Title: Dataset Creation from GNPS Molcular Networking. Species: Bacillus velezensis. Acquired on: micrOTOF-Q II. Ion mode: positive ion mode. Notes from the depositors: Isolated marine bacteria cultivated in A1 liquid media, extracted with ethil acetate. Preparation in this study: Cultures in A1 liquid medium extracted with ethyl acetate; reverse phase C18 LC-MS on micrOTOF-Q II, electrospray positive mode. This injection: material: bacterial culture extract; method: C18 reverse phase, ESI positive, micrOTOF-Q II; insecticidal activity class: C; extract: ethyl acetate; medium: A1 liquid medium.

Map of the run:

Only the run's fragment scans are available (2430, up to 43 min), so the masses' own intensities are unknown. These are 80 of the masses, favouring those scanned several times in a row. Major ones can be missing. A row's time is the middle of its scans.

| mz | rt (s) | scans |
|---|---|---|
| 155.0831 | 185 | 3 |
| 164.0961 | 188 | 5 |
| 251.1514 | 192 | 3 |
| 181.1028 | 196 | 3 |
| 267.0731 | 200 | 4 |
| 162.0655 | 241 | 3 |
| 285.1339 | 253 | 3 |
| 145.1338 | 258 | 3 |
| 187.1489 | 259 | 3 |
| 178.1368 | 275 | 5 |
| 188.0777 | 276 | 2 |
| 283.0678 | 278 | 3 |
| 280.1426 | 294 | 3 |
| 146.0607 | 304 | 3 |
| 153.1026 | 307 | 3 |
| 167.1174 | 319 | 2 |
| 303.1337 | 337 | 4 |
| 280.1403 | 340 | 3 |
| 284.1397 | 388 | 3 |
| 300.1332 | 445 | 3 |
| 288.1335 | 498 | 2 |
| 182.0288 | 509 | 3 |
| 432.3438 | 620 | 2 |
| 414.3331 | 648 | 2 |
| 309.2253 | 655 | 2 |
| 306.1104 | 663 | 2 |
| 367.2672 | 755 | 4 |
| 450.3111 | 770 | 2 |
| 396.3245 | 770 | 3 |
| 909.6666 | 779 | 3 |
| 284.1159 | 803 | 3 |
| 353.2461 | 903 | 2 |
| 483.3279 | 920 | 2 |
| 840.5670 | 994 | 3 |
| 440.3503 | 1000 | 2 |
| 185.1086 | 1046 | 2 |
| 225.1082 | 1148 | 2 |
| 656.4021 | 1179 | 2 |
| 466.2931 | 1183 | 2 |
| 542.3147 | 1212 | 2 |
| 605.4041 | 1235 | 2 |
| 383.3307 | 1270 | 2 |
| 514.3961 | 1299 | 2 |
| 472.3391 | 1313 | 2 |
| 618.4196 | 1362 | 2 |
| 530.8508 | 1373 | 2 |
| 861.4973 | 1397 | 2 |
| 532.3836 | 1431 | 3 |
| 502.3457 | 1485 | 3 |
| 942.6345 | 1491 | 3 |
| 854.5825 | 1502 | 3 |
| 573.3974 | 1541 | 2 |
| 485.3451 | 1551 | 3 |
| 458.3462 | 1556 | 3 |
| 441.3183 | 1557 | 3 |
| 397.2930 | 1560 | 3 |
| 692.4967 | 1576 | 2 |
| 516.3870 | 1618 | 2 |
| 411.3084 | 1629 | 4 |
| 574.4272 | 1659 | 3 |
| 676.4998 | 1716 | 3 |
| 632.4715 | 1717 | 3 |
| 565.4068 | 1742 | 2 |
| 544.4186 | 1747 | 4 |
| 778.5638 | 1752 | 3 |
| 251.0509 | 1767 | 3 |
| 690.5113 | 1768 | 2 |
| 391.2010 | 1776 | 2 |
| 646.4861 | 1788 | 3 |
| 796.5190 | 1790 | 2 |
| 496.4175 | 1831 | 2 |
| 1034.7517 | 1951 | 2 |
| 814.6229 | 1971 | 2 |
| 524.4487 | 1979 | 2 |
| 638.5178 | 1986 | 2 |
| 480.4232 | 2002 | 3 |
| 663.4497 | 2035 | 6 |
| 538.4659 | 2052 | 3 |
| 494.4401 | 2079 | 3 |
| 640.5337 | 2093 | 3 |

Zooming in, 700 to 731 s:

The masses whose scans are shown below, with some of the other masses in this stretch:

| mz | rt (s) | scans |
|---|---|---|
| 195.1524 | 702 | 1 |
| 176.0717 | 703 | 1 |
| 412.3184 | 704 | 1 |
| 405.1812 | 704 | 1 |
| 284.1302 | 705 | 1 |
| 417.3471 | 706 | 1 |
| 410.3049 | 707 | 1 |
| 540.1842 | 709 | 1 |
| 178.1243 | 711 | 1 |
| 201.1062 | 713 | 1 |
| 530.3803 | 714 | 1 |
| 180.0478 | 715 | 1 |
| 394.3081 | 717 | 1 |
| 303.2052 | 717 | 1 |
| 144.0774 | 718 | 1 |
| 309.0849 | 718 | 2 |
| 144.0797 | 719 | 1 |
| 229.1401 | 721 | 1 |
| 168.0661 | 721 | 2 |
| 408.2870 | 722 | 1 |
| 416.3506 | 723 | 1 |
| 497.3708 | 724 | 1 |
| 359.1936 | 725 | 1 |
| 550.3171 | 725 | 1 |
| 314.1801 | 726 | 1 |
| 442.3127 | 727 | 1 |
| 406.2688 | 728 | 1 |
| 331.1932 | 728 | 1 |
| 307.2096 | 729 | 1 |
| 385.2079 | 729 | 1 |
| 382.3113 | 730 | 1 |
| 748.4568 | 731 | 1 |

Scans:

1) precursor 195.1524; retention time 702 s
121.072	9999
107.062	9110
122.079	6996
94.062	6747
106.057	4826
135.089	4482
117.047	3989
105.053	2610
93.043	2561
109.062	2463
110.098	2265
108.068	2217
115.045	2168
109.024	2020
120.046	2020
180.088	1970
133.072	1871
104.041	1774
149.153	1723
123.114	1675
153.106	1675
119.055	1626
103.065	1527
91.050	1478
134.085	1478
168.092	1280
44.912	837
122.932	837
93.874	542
Neutral losses: C3H6 to 153.106.

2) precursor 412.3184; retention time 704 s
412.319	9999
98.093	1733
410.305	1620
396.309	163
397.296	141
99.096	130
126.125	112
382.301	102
Composition C27H42NO2+; not identified further.

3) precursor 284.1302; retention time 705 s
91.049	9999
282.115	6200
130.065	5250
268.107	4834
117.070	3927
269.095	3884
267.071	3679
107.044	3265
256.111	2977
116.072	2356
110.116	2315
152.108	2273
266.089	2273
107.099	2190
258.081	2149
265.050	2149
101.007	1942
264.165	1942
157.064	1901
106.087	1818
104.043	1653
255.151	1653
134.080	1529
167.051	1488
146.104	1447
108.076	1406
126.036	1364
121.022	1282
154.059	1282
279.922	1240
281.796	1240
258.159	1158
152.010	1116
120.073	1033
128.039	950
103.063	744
Low-mass fragments fit 152.108 C9H14NO+, 134.080 C5H12NO3+, 106.087 C4H12NO2+.

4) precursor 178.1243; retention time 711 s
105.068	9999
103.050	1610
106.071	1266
Tentative formulas, best first: C11H16NO+, score 0.35.

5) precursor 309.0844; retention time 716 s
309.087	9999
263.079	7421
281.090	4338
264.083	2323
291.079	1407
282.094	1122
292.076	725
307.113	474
Neutral losses: CO to 281.090, CH2O2 to 263.079. Tentative formulas, best first: C15H12F3N2O2+, score 0.48; C12H13N4O6+, score 0.34.

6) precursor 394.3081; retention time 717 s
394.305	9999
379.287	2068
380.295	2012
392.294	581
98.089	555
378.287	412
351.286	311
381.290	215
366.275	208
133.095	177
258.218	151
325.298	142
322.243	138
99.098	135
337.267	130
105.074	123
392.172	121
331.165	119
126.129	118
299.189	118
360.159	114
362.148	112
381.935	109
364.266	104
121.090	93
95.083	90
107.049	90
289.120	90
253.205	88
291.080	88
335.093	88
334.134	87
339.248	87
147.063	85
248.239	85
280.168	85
Neutral losses: C2H4 to 366.275. Low-mass fragments fit 133.095 C5H13N2O2+. Tentative formulas, best first: C27H40NO+, score 0.30; C20H45NO4P+, score 0.27.

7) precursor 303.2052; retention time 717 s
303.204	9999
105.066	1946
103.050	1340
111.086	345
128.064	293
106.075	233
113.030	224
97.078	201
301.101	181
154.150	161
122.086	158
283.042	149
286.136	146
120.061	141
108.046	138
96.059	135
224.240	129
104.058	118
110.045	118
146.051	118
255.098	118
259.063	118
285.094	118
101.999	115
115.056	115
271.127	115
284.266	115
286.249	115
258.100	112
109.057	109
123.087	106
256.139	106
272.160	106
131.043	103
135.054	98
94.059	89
Tentative formulas, best first: C18H27N2O2+, score 0.13.

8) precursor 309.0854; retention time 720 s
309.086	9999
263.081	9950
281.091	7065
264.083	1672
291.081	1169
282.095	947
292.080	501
Likely Flazin, O=C(O)c1cc2c([nH]c3ccccc32)c(-c2ccc(CO)o2)n1 (C17H12N2O4, [M+H]+). (p = 0.75).
Chance of each structure for C17H12N2O4 [M+H]+:
  Flazin, O=C(O)c1cc2c([nH]c3ccccc32)c(-c2ccc(CO)o2)n1, p=0.75
  not listed, p=0.25
Fragment ions:
  309.086 C17H13N2O4+ (precursor)
  281.091 C16H13N2O3+ (CO lost)
  263.081 C16H11N2O2+ (CH2O2 lost)

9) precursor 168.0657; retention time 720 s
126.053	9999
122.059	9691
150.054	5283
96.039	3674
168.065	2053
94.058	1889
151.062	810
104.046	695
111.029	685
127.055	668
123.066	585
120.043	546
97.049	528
Best ion formula, uncertain: C8H10NO3+. (p = 0.53).
Fragment ions:
  168.065 C8H10NO3+ (precursor)
  150.054 C8H8NO2+ (H2O lost)
  126.053 C6H8NO2+ (C2H2O lost)
  122.059 C7H8NO+ (CH2O2 lost)
  120.043 C7H6NO+ (CH4O2 lost)

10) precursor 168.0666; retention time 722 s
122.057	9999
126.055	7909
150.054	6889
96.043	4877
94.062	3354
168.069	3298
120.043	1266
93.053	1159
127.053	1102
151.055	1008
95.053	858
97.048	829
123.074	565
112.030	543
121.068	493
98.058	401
Best ion formula, uncertain: C8H10NO3+. (p = 0.53).
Fragment ions:
  150.054 C8H8NO2+ (H2O lost)
  126.055 C6H8NO2+ (C2H2O lost)
  120.043 C7H6NO+ (CH4O2 lost)
  98.058 C5H8NO+ (C3H2O2 lost)
  96.043 C5H6NO+ (C3H4O2 lost)

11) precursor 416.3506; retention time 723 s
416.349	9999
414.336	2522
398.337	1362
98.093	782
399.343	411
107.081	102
C27H46NO2+; most likely C27H45NO2 as [M+H]+. No structure assigned.

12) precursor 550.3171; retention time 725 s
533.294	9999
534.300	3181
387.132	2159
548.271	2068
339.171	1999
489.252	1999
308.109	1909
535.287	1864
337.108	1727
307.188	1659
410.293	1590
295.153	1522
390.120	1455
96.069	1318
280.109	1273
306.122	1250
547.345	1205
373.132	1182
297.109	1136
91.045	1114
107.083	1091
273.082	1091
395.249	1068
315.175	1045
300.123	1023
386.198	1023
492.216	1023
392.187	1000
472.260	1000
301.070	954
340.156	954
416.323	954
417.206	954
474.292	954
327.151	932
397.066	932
Not annotated.

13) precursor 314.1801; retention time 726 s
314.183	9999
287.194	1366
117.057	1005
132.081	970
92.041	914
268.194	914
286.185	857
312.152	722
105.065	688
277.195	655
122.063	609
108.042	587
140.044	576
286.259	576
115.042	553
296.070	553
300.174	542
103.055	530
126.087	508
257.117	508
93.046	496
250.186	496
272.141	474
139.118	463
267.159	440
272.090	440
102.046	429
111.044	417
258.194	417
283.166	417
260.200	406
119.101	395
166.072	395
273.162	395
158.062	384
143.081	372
Neutral losses: CO to 286.185.

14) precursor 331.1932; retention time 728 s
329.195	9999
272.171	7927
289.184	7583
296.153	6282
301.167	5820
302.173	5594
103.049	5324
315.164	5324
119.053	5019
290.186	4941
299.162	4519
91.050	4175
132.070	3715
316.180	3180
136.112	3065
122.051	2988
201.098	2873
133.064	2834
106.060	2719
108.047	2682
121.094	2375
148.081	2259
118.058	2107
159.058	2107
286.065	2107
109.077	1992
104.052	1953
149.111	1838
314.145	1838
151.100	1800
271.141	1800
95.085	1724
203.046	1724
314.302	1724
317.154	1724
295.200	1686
Neutral losses: H2O + NH3 to 296.153. Low-mass fragments fit 136.112 C9H14N+, 109.077 C6H9N2+.

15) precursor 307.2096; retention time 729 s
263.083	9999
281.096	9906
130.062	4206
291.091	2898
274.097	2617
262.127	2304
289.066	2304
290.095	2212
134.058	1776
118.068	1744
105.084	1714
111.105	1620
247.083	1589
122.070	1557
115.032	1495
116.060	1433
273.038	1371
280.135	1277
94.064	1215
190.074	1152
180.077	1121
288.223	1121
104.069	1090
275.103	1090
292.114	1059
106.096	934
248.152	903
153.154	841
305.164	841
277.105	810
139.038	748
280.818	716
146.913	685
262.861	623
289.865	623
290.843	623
Low-mass fragments fit 106.096 C3H12N3O+, 104.069 C4H10NO2+.

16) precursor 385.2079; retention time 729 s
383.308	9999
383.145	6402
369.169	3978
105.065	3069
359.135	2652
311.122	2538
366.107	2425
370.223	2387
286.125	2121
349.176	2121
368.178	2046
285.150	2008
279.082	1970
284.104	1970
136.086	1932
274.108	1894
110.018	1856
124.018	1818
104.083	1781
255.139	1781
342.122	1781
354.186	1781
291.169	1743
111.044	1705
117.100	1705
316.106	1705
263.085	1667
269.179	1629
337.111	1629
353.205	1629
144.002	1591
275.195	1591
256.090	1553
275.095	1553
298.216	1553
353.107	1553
Neutral losses: NH3 to 368.178. Low-mass fragments fit 117.100 C5H13N2O+, 104.083 C3H10N3O+.

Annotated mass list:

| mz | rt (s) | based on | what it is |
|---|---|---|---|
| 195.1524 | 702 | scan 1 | unknown |
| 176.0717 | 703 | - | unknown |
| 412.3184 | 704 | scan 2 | probably C27H42NO2+ |
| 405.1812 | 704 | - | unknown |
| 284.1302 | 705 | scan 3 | unknown |
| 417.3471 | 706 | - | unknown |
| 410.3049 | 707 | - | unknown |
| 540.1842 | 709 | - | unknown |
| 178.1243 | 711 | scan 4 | unknown |
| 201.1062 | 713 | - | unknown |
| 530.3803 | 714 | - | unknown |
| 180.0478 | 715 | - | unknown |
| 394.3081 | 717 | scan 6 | unknown |
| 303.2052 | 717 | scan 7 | unknown |
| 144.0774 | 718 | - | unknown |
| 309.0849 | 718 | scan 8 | likely Flazin, C17H12N2O4 [M+H]+ |
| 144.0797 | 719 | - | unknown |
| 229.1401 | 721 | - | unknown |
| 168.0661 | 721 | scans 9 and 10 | tentatively C8H10NO3+ |
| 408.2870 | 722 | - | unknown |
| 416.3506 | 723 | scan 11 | probably C27H45NO2 [M+H]+ |
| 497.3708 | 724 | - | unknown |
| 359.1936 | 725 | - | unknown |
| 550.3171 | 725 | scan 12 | unknown |
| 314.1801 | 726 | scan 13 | unknown |
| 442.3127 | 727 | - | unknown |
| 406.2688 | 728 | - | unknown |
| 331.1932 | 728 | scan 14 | unknown |
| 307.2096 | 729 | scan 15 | unknown |
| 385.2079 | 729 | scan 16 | unknown |
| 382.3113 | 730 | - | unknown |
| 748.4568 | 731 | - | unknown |